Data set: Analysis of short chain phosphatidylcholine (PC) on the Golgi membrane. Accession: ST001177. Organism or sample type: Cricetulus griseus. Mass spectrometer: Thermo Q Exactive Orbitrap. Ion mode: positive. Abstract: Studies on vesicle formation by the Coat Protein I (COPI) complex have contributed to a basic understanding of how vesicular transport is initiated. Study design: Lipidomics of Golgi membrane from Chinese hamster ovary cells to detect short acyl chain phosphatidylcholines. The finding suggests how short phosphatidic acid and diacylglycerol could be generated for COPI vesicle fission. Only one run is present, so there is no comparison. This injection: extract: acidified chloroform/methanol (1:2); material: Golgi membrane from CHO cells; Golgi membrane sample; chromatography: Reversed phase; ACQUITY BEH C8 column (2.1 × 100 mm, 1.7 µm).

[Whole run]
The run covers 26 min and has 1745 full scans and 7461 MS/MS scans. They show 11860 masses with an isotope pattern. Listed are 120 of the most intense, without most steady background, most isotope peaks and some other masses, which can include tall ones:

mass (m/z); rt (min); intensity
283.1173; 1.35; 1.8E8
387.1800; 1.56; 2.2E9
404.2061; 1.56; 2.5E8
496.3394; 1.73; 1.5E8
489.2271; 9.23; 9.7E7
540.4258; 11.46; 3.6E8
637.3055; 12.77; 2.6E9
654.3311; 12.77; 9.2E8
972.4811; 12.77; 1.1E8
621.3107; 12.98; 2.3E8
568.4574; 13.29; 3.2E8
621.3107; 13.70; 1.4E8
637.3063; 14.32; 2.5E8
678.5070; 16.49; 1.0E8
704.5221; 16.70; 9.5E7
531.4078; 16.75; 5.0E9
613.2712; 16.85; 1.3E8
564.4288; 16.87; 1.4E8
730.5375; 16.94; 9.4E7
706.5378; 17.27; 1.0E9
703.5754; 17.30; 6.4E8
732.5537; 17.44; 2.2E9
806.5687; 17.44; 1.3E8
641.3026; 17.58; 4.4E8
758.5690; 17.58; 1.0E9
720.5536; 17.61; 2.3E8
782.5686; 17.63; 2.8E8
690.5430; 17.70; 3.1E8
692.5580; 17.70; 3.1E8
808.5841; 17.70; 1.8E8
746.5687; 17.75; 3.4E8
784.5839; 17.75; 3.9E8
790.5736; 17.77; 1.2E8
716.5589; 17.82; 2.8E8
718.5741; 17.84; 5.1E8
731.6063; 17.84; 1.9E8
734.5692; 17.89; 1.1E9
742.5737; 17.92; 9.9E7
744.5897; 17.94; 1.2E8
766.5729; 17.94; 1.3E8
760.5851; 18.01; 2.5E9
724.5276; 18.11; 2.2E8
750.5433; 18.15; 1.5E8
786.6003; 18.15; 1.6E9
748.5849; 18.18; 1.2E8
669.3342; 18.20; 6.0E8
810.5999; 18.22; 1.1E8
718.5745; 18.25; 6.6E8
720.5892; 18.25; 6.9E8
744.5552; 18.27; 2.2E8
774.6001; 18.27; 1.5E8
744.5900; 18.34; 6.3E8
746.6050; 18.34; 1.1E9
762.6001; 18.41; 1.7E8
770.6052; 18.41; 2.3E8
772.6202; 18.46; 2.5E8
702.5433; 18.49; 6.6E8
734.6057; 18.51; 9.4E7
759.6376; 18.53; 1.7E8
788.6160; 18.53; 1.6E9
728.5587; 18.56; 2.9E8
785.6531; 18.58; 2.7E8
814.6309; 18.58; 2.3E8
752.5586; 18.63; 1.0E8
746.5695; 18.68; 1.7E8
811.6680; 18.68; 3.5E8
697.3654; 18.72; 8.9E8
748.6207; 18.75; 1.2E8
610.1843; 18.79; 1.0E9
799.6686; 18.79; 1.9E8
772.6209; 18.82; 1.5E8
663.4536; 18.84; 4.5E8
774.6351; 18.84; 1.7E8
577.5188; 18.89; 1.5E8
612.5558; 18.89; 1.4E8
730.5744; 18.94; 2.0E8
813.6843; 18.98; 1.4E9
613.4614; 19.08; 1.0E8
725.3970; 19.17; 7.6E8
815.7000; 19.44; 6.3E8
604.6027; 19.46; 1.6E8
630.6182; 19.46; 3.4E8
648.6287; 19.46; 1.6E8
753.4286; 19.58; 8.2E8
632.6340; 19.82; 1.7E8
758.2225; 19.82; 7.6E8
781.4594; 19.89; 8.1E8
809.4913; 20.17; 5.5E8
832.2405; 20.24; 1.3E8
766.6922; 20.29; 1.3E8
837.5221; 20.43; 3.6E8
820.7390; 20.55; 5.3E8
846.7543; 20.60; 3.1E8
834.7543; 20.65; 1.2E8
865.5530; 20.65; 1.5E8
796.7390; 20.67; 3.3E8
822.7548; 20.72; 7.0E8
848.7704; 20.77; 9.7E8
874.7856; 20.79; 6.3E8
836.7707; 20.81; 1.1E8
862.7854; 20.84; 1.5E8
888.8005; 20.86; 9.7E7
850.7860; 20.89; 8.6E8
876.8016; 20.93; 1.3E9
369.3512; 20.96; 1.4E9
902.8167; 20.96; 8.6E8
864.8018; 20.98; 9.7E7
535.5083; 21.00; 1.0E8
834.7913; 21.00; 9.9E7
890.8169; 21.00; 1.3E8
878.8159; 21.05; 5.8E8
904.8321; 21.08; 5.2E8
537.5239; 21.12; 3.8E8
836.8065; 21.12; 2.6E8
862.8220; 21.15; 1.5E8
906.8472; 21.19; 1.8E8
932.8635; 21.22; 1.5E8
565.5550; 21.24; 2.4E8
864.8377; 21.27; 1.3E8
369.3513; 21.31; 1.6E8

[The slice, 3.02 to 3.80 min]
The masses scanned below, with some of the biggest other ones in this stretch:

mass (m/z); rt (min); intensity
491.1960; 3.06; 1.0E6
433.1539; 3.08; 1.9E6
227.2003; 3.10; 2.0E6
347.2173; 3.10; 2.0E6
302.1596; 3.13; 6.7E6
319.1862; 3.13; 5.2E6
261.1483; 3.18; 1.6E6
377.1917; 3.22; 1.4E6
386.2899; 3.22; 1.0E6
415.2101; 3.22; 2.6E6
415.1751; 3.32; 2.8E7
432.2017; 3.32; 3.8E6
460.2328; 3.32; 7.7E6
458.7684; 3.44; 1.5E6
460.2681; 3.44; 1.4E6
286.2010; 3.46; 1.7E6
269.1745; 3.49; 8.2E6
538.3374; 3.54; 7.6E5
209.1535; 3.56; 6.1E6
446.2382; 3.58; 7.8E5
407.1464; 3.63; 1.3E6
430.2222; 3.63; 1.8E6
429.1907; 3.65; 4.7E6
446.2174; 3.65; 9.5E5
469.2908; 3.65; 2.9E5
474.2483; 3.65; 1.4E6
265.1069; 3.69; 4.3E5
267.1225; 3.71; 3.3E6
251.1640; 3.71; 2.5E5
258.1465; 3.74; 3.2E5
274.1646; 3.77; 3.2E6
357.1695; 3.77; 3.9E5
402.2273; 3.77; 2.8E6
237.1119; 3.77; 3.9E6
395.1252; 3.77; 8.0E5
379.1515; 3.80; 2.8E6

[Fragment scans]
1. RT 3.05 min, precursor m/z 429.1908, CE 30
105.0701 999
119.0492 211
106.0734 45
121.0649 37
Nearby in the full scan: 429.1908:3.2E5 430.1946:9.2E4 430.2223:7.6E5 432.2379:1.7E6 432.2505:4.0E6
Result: Ion formula probably C24H29O7+.
Annotated peaks:
m/z 105.0701 C8H9+
m/z 119.0492 C8H7O+

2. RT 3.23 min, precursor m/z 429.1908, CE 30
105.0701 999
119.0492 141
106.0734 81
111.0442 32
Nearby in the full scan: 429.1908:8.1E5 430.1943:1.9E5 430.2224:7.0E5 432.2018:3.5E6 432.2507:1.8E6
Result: Ion formula probably C24H29O7+.
Annotated peaks:
m/z 105.0701 C8H9+
m/z 119.0492 C8H7O+

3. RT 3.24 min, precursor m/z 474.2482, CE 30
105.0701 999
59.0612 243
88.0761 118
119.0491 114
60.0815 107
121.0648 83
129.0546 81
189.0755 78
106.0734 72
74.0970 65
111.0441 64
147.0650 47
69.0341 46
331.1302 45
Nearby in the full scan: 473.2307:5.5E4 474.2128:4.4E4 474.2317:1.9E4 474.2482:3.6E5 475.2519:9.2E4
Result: Ion formula probably C26H36NO7+.
Annotated peaks:
m/z 69.0341 C4H5O+
m/z 105.0701 C8H9+
m/z 111.0441 C6H7O2+
m/z 119.0491 C8H7O+
m/z 121.0648 C8H9O+
m/z 129.0546 C6H9O3+
m/z 147.0650 C6H11O4+
m/z 189.0755 C8H13O5+

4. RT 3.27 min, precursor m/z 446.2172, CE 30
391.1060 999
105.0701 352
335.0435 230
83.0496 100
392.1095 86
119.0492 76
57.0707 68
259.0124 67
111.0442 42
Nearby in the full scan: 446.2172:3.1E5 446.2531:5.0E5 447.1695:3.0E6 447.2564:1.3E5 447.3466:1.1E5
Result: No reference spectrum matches. No confident formula. By mass alone: 105.0701 C8H9+, 83.0496 C5H7O+. The spectrum may be mixed.

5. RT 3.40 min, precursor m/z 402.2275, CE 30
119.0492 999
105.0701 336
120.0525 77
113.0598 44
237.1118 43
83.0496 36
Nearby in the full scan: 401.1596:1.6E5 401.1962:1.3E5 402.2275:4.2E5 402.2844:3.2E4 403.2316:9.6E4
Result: Ion formula probably C23H32NO5+.
Annotated peaks:
m/z 105.0701 C8H9+
m/z 113.0598 C6H9O2+
m/z 119.0492 C8H7O+
m/z 237.1118 C13H17O4+ (C10H15NO lost)

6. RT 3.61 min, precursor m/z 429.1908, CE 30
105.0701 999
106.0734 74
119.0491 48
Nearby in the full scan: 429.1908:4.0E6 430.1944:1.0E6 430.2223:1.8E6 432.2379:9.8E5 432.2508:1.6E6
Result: Ion formula probably C24H29O7+.
Annotated peaks:
m/z 105.0701 C8H9+
m/z 119.0491 C8H7O+

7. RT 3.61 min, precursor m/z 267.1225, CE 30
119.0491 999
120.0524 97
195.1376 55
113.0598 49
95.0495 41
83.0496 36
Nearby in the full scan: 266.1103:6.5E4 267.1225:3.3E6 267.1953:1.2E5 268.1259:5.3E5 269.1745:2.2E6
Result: Ion formula C14H19O5+; adduct and structure open. Likely class: Benzene and substituted derivatives.
Annotated peaks:
m/z 95.0495 C6H7O+ (C8H12O4 lost)
m/z 113.0598 C6H9O2+ (C8H10O3 lost)
m/z 119.0491 C8H7O+ (C6H12O4 lost)
m/z 195.1376 C12H19O2+ (C2O3 lost)

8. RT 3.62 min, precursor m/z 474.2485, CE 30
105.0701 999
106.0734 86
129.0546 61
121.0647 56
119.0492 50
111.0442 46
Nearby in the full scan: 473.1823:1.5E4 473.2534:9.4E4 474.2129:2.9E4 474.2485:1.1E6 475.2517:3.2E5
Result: Ion formula probably C26H36NO7+.
Annotated peaks:
m/z 105.0701 C8H9+
m/z 111.0442 C6H7O2+
m/z 119.0492 C8H7O+
m/z 121.0647 C8H9O+
m/z 129.0546 C6H9O3+

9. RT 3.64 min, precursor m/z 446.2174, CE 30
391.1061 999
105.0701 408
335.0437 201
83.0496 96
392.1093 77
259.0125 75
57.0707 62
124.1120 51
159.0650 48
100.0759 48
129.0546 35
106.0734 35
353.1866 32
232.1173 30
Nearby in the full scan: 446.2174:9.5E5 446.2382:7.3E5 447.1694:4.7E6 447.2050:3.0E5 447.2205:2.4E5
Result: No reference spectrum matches. No confident formula. By mass alone: 124.1120 C8H14N+, 105.0701 C8H9+, 83.0496 C5H7O+.

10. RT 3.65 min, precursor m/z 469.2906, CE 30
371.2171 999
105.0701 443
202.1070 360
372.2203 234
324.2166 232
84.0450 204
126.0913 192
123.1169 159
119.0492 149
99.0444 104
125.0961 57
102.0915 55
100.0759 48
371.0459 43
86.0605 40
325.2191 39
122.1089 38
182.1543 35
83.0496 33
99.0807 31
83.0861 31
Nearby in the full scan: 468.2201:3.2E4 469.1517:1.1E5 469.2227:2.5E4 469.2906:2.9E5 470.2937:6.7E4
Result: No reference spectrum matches. Candidate ion formulas, none certain: C24H41N2O7+, score 0.69. If C24H41N2O7+: assigned product ions: 371.2171 C18H31N2O6+, 324.2166 C18H30NO4+, 202.1070 C9H16NO4+, 126.0913 C7H12NO+, 125.0961 C8H13O+, 119.0492 C8H7O+, 105.0701 C8H9+, 102.0915 C5H12NO+, 100.0759 C5H10NO+, 99.0444 C5H7O2+, 86.0605 C4H8NO+, 84.0450 C4H6NO+.

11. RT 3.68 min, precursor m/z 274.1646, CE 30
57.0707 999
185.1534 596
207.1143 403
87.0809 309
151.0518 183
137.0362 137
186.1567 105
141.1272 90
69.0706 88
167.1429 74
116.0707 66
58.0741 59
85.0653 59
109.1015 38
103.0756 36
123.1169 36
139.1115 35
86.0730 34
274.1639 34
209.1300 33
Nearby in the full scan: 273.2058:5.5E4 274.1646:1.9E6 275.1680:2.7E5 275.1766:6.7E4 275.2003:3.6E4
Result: Ion formula probably C13H24NO5+. This spectrum alone may not be enough to confirm it.
Annotated peaks:
m/z 57.0707 C4H9+
m/z 69.0706 C5H9+
m/z 85.0653 C5H9O+ (C8H15NO4 lost)
m/z 87.0809 C5H11O+ (C8H13NO4 lost)
m/z 141.1272 C9H17O+ (C4H7NO4 lost)
m/z 167.1429 C11H19O+ (C2H5NO4 lost)
m/z 185.1534 C11H21O2+ (C2H3NO3 lost)
m/z 274.1639 precursor

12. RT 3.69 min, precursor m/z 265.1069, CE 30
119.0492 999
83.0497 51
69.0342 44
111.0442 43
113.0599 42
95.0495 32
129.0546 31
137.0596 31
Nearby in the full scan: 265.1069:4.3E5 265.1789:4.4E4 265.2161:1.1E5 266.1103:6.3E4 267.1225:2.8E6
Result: Ion formula C14H17O5+; adduct and structure open.
Annotated peaks:
m/z 69.0342 C4H5O+ (C10H12O4 lost)
m/z 83.0497 C5H7O+ (C9H10O4 lost)
m/z 111.0442 C6H7O2+ (C8H10O3 lost)
m/z 113.0599 C6H9O2+ (C8H8O3 lost)
m/z 119.0492 C8H7O+ (C6H10O4 lost)

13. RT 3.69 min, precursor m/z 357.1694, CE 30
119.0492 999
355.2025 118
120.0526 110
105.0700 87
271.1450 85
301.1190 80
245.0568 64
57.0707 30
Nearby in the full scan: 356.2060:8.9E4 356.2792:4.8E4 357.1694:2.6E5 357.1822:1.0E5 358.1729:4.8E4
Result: C21H25O5+; most likely C21H24O5 as [M+H]+. No structure assigned.
Annotated peaks:
m/z 105.0700 C8H9+
m/z 119.0492 C8H7O+

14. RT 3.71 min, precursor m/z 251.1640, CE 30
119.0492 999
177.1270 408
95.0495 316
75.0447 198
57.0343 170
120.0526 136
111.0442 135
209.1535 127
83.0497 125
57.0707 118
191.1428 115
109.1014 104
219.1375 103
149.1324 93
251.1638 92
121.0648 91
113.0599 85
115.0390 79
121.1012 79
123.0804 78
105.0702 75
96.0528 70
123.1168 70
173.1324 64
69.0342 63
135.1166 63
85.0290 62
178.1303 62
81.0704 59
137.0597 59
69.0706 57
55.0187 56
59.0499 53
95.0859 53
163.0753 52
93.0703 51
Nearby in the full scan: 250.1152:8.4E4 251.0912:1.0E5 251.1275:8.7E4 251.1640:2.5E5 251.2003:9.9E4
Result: C15H23O3+; most likely C15H22O3 as [M+H]+. No structure assigned. The spectrum may be mixed.
Annotated peaks:
m/z 55.0187 C3H3O+ (C12H20O2 lost)
m/z 57.0343 C3H5O+ (C12H18O2 lost)
m/z 57.0707 C4H9+ (C11H14O3 lost)
m/z 59.0499 C3H7O+ (C12H16O2 lost)
m/z 69.0342 C4H5O+ (C11H18O2 lost)
m/z 69.0706 C5H9+ (C10H14O3 lost)
m/z 75.0447 C3H7O2+ (C12H16O lost)
m/z 81.0704 C6H9+ (C9H14O3 lost)
m/z 83.0497 C5H7O+ (C10H16O2 lost)
m/z 85.0290 C4H5O2+ (C11H18O lost)
m/z 93.0703 C7H9+ (C8H14O3 lost)
m/z 95.0495 C6H7O+ (C9H16O2 lost)
m/z 95.0859 C7H11+ (C8H12O3 lost)
m/z 105.0702 C8H9+ (C7H14O3 lost)
m/z 109.1014 C8H13+ (C7H10O3 lost)
m/z 111.0442 C6H7O2+ (C9H16O lost)
m/z 113.0599 C6H9O2+ (C9H14O lost)
m/z 115.0390 C5H7O3+ (C10H16 lost)
m/z 119.0492 C8H7O+ (C7H16O2 lost)
m/z 121.0648 C8H9O+ (C7H14O2 lost)
m/z 121.1012 C9H13+ (C6H10O3 lost)
m/z 123.0804 C8H11O+ (C7H12O2 lost)
m/z 135.1166 C10H15+ (C5H8O3 lost)
m/z 137.0597 C8H9O2+ (C7H14O lost)
m/z 149.1324 C11H17+ (C4H6O3 lost)
m/z 163.0753 C10H11O2+ (C5H12O lost)
m/z 173.1324 C13H17+ (C2H6O3 lost)
m/z 177.1270 C12H17O+ (C3H6O2 lost)
m/z 191.1428 C13H19O+ (C2H4O2 lost)
m/z 209.1535 C13H21O2+ (C2H2O lost)
m/z 219.1375 C14H19O2+ (CH4O lost)
m/z 251.1638 precursor

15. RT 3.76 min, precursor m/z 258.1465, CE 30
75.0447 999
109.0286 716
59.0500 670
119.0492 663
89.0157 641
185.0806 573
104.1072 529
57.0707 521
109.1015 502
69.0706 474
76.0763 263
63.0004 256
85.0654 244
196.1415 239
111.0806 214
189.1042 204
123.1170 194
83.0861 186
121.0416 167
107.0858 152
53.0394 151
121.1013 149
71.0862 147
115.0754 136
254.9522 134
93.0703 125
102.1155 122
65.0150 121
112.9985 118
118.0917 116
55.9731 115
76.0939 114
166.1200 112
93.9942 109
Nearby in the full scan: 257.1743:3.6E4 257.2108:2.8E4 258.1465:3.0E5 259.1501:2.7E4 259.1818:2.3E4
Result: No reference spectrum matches. No confident formula. By mass alone: 121.1013 C9H13+, 115.0754 C6H11O2+, 111.0806 C7H11O+, 109.1015 C8H13+, 109.0286 C6H5O2+, 107.0858 C8H11+, 104.1072 C5H14NO+, 93.0703 C7H9+, 85.0654 C5H9O+, 83.0861 C6H11+, 76.0763 C3H10NO+, 75.0447 C3H7O2+, 71.0862 C5H11+, 69.0706 C5H9+. Commonly read as 104.1072 (choline), though other structures fit.

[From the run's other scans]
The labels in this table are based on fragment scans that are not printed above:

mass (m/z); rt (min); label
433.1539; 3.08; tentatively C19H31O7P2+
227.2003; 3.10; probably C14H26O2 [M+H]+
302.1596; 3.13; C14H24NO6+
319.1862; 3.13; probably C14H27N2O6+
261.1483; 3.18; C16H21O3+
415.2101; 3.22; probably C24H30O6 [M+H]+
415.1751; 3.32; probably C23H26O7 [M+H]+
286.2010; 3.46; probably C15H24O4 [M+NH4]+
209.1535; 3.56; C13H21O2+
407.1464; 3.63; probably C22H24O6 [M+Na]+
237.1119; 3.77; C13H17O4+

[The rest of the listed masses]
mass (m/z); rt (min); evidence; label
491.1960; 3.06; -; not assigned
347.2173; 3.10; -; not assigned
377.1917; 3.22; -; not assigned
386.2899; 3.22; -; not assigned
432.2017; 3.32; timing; probably [M+NH4]+ of the molecule that gives 415.1751 (C23H26O7)
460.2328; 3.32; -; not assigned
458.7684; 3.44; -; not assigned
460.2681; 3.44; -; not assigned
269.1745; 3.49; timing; probably [M+H]+ of the molecule that gives 286.2010 (C15H24O4)
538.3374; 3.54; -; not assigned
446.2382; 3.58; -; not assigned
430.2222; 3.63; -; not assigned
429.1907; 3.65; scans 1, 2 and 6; tentatively C24H29O7+
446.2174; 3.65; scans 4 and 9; not assigned
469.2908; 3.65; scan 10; not assigned
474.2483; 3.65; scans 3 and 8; tentatively C26H36NO7+
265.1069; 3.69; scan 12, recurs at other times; C14H17O5+ (perhaps background, or a peak's tail)
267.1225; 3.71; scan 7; C14H19O5+
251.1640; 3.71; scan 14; probably C15H22O3 [M+H]+ (the spectrum may be mixed)
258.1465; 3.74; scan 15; not assigned
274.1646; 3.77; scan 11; tentatively C13H24NO5+
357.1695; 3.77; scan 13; probably C21H24O5 [M+H]+
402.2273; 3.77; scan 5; tentatively C23H32NO5+
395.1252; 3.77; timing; probably [M+K]+ of the molecule that gives 357.1695 (C21H24O5)
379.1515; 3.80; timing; probably [M+Na]+ of the molecule that gives 357.1695 (C21H24O5)

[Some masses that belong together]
- At 3.32 min, 2 masses probably come from one molecule, C23H26O7: 415.1751 [M+H]+ and 432.2017 [M+NH4]+.
- At 3.46 min, 2 masses probably come from one molecule, C15H24O4: 286.2010 [M+NH4]+ and 269.1745 [M+H]+.
- At 3.77 min, 3 masses probably come from one molecule, C21H24O5: 357.1695 [M+H]+, 379.1515 [M+Na]+ and 395.1252 [M+K]+.